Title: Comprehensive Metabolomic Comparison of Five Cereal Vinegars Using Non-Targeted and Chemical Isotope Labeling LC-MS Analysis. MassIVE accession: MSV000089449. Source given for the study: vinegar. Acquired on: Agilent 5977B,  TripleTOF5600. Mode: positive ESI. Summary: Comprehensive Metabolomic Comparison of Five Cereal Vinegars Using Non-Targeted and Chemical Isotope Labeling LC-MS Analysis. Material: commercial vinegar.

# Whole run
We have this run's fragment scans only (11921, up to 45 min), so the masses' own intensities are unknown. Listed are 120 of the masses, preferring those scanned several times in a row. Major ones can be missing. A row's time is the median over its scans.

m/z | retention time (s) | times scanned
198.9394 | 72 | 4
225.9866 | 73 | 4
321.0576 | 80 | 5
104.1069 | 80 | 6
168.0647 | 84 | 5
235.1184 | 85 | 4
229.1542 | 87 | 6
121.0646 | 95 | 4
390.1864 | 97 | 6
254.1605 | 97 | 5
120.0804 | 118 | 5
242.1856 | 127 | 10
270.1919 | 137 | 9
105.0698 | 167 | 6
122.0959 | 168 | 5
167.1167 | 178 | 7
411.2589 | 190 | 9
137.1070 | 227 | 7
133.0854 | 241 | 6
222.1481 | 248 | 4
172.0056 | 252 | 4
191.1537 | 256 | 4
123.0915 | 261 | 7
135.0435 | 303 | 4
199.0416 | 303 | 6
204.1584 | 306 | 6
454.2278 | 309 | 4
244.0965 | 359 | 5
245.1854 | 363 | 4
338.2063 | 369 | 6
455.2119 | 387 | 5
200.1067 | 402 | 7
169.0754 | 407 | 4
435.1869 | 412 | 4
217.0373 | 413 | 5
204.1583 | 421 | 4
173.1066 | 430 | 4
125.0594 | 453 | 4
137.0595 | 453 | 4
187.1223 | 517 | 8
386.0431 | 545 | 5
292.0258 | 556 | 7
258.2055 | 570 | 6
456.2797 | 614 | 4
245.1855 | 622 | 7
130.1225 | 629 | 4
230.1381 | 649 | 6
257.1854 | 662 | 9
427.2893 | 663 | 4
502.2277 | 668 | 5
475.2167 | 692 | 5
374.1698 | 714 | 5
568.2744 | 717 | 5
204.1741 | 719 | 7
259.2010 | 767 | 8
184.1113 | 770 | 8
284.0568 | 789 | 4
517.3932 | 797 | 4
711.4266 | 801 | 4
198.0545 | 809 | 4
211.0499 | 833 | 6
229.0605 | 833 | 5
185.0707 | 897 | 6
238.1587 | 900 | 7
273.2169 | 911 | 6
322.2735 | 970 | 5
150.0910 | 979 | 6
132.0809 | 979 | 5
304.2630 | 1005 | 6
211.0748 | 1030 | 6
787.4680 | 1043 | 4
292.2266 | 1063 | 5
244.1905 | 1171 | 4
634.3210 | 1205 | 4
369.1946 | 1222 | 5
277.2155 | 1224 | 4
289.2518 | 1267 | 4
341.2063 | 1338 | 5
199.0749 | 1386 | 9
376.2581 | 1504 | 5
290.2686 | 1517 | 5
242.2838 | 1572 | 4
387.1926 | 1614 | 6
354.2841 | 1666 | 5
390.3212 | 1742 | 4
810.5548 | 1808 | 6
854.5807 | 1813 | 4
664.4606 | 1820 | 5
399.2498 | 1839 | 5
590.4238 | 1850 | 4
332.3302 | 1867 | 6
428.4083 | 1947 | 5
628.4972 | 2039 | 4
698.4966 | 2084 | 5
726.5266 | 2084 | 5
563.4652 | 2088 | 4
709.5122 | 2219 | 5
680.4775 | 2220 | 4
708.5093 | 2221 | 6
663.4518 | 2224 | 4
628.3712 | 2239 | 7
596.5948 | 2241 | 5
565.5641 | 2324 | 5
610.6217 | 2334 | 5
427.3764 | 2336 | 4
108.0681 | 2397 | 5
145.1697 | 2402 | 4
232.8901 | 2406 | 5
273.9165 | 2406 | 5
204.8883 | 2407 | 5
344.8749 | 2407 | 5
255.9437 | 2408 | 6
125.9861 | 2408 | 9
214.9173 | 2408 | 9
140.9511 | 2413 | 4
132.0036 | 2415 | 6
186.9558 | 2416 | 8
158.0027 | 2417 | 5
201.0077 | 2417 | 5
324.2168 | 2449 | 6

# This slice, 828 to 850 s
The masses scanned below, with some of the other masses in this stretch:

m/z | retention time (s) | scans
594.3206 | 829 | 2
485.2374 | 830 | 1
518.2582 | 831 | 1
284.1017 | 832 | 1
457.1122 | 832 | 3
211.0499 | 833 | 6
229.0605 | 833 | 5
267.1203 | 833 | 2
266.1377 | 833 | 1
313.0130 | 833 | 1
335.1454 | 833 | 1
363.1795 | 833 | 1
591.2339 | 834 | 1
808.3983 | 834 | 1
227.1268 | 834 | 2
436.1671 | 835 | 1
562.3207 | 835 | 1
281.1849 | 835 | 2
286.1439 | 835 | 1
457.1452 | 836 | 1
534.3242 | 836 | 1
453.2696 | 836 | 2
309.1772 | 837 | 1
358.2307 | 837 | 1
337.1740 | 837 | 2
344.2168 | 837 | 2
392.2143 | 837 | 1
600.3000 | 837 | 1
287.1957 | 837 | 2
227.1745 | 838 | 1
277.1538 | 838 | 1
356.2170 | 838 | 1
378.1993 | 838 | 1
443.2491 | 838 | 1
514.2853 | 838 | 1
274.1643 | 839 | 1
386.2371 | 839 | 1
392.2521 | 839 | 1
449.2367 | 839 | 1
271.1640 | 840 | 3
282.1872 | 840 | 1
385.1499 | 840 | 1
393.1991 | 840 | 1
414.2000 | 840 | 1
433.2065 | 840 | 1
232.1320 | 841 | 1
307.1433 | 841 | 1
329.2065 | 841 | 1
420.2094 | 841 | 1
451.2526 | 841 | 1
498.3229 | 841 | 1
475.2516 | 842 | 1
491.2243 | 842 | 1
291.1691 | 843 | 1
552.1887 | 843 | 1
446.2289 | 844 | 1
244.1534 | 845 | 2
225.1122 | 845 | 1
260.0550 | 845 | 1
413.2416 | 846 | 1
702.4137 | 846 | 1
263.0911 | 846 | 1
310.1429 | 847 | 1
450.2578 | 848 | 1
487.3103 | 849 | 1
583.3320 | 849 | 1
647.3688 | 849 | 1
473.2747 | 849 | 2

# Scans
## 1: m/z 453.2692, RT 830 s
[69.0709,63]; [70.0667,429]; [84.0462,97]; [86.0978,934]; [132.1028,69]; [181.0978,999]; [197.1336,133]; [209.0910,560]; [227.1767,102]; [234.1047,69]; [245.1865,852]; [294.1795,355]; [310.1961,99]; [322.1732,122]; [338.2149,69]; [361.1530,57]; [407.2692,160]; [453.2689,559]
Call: Peaks explained: 245.1865 C12H25N2O3+, 209.0910 C10H13N2O3+, 197.1336 C15H17+, 181.0978 C9H13N2O2+. Likely formula C22H36N4O6 ([M+H]+, ion C22H37N4O6+).

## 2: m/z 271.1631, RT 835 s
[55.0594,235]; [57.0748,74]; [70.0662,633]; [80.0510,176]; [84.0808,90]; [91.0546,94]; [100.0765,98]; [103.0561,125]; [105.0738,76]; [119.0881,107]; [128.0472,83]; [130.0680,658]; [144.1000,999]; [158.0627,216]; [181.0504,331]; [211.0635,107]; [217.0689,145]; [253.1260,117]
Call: Low-mass fragments fit 100.0765 C5H10NO+, 84.0808 C5H10N+, 70.0662 C4H8N+. Often a marker: 70.0662 (proline immonium); isomers are possible. Formula: undetermined. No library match.

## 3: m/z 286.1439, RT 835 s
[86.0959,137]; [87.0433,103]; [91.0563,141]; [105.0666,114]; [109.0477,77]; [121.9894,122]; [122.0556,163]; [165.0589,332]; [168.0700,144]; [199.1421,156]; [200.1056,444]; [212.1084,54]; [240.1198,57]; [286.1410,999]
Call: Low-mass fragments fit 87.0433 C4H7O2+, 86.0959 C5H12N+. Often a marker: 86.0959 (leucine or isoleucine immonium); isomers are possible. Formula: undetermined. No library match.

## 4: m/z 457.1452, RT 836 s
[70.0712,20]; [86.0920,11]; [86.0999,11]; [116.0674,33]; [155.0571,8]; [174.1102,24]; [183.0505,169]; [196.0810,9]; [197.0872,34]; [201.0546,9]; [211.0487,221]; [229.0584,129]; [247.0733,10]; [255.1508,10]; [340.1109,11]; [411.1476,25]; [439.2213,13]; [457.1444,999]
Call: The ion is C22H26NaO9+. Another ion of the same compound would help confirm this.

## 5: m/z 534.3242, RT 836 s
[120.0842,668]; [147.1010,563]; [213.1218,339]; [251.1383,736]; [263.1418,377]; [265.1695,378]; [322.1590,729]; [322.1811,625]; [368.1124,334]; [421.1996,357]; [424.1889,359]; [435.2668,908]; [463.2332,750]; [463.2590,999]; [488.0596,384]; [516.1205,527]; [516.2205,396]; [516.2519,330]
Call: The ion is C25H45N5NaO6+. Another ion of the same compound would help confirm this.

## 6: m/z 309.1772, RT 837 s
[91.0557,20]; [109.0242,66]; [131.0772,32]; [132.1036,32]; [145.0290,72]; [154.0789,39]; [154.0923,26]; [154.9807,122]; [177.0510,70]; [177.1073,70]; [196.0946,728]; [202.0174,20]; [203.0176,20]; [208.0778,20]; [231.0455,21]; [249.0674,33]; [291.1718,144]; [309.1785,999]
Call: Best ion formula, uncertain: C14H26N2NaO4+.

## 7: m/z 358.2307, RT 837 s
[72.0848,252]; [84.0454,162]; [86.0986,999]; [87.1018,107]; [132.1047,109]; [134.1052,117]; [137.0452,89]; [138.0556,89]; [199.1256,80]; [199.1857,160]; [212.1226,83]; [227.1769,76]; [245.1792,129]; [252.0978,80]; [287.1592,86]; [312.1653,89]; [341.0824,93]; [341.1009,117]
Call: Low-mass fragments fit 138.0556 C7H8NO2+, 84.0454 C4H6NO+. Often a marker: 84.0454 (glutamate or glutamine fragment); isomers are possible. Formula: undetermined. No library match.

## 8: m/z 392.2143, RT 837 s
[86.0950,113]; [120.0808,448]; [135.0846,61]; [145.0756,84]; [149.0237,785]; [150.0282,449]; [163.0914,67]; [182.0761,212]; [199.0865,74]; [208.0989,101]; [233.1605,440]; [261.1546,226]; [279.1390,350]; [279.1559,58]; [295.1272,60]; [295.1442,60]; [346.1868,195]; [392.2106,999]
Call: Low-mass fragments fit 145.0756 C9H9N2+, 120.0808 C8H10N+. Often a marker: 120.0808 (phenylalanine immonium); isomers are possible. Formula: undetermined. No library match.

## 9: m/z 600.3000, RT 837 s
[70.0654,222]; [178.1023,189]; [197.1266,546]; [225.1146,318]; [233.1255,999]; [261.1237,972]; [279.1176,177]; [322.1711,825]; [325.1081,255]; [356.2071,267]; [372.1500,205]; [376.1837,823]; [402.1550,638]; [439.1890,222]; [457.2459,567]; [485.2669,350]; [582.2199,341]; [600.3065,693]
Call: Likely formula C30H41N5O8 ([M+H]+, ion C30H42N5O8+). A better scan would help confirm this.

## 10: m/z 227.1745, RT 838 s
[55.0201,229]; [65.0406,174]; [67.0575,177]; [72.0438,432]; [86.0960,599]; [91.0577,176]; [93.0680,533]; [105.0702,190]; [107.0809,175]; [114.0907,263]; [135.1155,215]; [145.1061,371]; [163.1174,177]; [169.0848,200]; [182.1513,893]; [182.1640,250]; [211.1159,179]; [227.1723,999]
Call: Low-mass fragments fit 107.0809 C3H11N2O2+, 86.0960 C5H12N+, 72.0438 C3H6NO+. Often a marker: 86.0960 (leucine or isoleucine immonium); isomers are possible. Formula: undetermined. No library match.

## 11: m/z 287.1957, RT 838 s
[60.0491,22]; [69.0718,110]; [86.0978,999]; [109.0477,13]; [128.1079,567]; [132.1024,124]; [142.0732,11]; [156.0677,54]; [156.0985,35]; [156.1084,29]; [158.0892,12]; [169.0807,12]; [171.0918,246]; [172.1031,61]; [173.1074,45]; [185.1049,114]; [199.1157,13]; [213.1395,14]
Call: Best ion formula, uncertain: C14H27N2O4+. Another ion of the same compound would help confirm this.

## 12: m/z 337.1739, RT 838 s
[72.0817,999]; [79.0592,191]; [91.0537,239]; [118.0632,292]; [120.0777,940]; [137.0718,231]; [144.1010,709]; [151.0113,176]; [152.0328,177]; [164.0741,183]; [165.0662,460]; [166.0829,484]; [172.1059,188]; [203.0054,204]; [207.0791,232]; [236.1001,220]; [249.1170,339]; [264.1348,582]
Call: Likely formula C17H24N2O5 ([M+H]+, ion C17H25N2O5+). A better scan would help confirm this.
Candidates for C17H24N2O5 [M+H]+, with the chance of each: CC(O)C(=O)NC(C(=O)NC(Cc1ccccc1)C(=O)O)C(C)C (in silico), p=0.18 | none of these, p=0.82

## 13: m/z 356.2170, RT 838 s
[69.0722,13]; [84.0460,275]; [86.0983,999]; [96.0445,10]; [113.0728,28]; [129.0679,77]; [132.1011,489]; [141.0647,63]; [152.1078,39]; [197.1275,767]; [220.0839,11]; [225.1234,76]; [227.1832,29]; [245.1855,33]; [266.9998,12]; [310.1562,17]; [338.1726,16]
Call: Best ion formula, uncertain: C17H30N3O5+. Another ion of the same compound would help confirm this. Some main peaks are unassigned, so the spectrum may be mixed.

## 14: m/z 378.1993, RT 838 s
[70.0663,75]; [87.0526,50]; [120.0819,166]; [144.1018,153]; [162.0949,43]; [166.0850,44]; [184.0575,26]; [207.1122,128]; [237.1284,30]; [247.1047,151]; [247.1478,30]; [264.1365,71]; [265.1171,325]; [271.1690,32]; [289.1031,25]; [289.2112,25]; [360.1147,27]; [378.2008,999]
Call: Best ion formula, uncertain: C19H28N3O5+. The call may need more than this one scan.
Candidates for C19H27N3O5 [M+H]+, with the chance of each: Tyr-Pro-Val, CC(C)C(NC(=O)C1CCCN1C(=O)C(N)Cc1ccc(O)cc1)C(=O)O, p=0.46 | none of these, p=0.54

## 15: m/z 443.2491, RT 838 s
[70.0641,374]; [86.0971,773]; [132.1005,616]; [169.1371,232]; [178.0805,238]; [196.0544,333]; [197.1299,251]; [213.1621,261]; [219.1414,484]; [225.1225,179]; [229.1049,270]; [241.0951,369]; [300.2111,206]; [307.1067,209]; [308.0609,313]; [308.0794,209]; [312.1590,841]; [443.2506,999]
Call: Low-mass fragments fit 86.0971 C5H12N+, 70.0641 C4H8N+. Often a marker: 86.0971 (leucine or isoleucine immonium), 70.0641 (proline immonium); isomers are possible. Formula: undetermined. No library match.

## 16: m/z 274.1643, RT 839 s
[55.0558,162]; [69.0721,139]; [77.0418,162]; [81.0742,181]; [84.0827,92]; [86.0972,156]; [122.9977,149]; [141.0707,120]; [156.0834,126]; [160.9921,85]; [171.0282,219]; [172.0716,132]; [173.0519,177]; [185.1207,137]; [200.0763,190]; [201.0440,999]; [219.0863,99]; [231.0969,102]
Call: Low-mass fragments fit 141.0707 C11H9+, 86.0972 C5H12N+. Often a marker: 86.0972 (leucine or isoleucine immonium); isomers are possible. Formula: undetermined. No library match.

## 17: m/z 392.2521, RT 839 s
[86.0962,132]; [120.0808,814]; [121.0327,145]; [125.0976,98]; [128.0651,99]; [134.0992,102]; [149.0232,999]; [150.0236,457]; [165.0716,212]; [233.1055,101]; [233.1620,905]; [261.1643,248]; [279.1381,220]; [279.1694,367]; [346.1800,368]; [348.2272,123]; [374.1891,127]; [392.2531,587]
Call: Best ion formula, uncertain: C21H34N3O4+.
Candidates for C21H33N3O4 [M+H]+, with the chance of each: Ile-Phe-Leu, CCC(C)C(N)C(=O)NC(Cc1ccccc1)C(=O)NC(CC(C)C)C(=O)O, p=0.13 | Ile-Phe-Ile, CCC(C)C(N)C(=O)NC(Cc1ccccc1)C(=O)NC(C(=O)O)C(C)CC, p=0.08 | Leu-Phe-Leu, CC(C)CC(N)C(=O)NC(Cc1ccccc1)C(=O)NC(CC(C)C)C(=O)O, p=0.08 | Phe-Leu-Leu, CC(C)CC(NC(=O)C(CC(C)C)NC(=O)C(N)Cc1ccccc1)C(=O)O, p=0.08 | Leu-Phe-Ile, CCC(C)C(NC(=O)C(Cc1ccccc1)NC(=O)C(N)CC(C)C)C(=O)O, p=0.07 | none of these, p=0.56

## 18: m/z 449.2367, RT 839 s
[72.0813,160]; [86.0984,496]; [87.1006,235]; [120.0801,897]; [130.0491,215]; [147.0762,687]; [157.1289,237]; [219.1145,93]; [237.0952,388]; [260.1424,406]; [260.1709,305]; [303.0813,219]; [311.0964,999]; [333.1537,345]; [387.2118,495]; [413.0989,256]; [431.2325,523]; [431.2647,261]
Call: Low-mass fragments fit 147.0762 C5H11N2O3+, 72.0813 C4H10N+. Formula: undetermined. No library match.

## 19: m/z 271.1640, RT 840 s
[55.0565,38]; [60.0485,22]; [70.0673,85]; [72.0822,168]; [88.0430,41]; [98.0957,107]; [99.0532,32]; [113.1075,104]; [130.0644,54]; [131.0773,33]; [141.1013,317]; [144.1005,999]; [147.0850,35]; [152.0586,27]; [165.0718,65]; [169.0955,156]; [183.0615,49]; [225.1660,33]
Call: Best ion formula, uncertain: C13H23N2O4+. A better scan would help confirm this.

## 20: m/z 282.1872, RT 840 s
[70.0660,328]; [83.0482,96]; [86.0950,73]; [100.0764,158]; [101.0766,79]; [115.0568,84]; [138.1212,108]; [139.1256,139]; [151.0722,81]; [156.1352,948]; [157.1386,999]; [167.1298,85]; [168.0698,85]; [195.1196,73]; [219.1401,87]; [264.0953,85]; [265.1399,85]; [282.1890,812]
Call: Low-mass fragments fit 100.0764 C5H10NO+, 70.0660 C4H8N+. Often a marker: 70.0660 (proline immonium); isomers are possible. Formula: undetermined. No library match.

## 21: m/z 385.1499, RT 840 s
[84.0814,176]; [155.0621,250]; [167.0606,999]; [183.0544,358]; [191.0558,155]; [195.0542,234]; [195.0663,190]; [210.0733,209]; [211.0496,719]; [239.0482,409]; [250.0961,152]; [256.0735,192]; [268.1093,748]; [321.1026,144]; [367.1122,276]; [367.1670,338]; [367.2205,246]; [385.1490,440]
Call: Low-mass fragments fit 84.0814 C5H10N+. Often a marker: 84.0814 (lysine or pipecolate immonium); isomers are possible. Formula: undetermined. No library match.

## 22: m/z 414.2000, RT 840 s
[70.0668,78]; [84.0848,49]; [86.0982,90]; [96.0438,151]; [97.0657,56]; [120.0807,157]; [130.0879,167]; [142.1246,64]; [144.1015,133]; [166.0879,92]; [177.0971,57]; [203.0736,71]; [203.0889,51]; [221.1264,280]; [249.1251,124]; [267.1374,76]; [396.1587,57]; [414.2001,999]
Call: Likely formula C22H27N3O5 ([M+H]+, ion C22H28N3O5+).
Candidates for C22H27N3O5 [M+H]+, with the chance of each: Thr-Phe-Phe, CC(O)C(N)C(=O)NC(Cc1ccccc1)C(=O)NC(Cc1ccccc1)C(=O)O, p=0.38 | none of these, p=0.62

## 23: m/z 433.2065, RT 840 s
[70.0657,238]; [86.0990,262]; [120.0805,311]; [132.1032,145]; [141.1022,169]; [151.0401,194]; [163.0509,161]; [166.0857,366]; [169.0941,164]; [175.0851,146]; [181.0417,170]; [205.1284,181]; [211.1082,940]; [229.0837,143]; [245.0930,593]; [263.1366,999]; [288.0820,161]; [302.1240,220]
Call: Low-mass fragments fit 120.0805 C8H10N+, 70.0657 C4H8N+. Often a marker: 120.0805 (phenylalanine immonium), 70.0657 (proline immonium); isomers are possible. Ranked ion formulas (unconfirmed): C21H29N4O6+ 0.16. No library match.

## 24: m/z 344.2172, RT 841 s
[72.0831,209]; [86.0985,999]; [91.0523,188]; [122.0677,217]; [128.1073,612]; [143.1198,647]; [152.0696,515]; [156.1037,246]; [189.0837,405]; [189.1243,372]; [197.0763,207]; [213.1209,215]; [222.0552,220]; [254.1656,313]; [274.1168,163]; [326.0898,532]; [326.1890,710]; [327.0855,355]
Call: Assigned ions: 254.1656 C16H20N3+, 189.1243 C8H17N2O3+, 152.0696 C8H10NO2+, 128.1073 C7H14NO+. Best ion formula, uncertain: C16H30N3O5+.

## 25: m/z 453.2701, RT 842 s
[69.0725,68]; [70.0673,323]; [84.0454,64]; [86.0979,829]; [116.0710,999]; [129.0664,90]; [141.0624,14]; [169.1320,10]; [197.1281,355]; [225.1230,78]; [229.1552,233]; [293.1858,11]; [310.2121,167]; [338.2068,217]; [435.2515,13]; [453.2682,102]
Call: Likely formula C22H36N4O6 ([M+H]+, ion C22H37N4O6+).

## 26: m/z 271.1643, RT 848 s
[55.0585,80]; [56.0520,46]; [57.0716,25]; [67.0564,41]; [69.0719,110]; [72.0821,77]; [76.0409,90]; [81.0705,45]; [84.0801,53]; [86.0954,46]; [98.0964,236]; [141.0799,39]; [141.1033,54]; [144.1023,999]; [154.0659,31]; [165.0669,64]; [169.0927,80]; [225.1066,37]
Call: Fragments: 144.1023 C7H14NO2+, 98.0964 C6H12N+. Likely formula C13H22N2O4 ([M+H]+, ion C13H23N2O4+). Likely class: Carboxylic acids and derivatives.
Candidates for C13H22N2O4 [M+H]+, with the chance of each: CC1OCCC1NC(=O)N(CC(=O)O)C1CCCC1, p=0.05 | CC(C)C1NC(=O)COC(=O)C(C(C)C)N(C)C1=O (in silico), p=0.05 | none of these, p=0.90

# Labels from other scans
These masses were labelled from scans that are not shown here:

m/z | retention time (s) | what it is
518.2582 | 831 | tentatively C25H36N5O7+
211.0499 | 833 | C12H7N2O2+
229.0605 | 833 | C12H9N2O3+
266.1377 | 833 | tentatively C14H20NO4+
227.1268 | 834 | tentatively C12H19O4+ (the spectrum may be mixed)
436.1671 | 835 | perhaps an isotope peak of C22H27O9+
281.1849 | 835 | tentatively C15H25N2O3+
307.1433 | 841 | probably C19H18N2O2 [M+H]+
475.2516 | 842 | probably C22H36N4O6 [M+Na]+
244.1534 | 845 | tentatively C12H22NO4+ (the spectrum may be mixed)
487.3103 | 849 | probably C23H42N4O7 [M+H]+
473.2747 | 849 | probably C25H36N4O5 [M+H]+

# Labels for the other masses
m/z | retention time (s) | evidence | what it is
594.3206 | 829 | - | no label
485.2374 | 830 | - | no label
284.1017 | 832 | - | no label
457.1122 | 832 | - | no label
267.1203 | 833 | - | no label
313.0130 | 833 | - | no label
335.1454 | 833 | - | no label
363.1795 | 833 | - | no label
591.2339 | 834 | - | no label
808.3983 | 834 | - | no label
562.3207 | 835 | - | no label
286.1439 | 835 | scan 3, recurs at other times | no label (perhaps background, or a peak's tail)
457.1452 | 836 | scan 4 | probably C22H26NaO9+
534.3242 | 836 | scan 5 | probably C25H45N5NaO6+
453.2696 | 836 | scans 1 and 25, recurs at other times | probably C22H36N4O6 [M+H]+ (perhaps background, or a peak's tail)
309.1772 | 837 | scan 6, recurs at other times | tentatively C14H26N2NaO4+ (perhaps background, or a peak's tail)
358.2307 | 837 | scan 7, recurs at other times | no label (perhaps background, or a peak's tail)
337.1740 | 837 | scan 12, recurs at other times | probably C17H24N2O5 [M+H]+ (perhaps background, or a peak's tail)
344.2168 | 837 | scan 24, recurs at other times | tentatively C16H30N3O5+ (perhaps background, or a peak's tail)
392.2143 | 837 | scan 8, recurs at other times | no label (perhaps background, or a peak's tail)
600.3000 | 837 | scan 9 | probably C30H41N5O8 [M+H]+
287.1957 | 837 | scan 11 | tentatively C14H27N2O4+
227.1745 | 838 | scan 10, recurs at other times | no label (perhaps background, or a peak's tail)
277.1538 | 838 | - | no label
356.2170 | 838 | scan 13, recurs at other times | tentatively C17H30N3O5+ (the spectrum may be mixed) (perhaps background, or a peak's tail)
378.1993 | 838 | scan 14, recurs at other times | tentatively C19H28N3O5+ (perhaps background, or a peak's tail)
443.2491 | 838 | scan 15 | no label
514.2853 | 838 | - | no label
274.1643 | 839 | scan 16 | no label
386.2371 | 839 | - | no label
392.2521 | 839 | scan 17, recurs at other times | tentatively C21H34N3O4+ (perhaps background, or a peak's tail)
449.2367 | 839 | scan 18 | no label
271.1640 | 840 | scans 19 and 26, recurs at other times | probably C13H22N2O4 [M+H]+ (perhaps background, or a peak's tail)
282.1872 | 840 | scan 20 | no label
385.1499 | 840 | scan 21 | no label
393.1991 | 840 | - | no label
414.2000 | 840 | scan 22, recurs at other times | probably C22H27N3O5 [M+H]+ (perhaps background, or a peak's tail)
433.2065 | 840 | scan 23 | no label
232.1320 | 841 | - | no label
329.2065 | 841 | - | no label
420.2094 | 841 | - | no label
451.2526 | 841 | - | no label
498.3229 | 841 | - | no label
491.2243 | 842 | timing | probably [M+K]+ of the molecule that gives 475.2516 (C22H36N4O6)
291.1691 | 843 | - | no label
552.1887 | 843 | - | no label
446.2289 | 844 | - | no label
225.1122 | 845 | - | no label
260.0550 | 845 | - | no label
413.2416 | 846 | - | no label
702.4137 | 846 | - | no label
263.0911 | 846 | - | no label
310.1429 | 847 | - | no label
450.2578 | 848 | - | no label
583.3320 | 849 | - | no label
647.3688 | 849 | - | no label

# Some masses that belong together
- At 842 s, 2 masses probably come from one molecule, C22H36N4O6: 475.2516 [M+Na]+ and 491.2243 [M+K]+.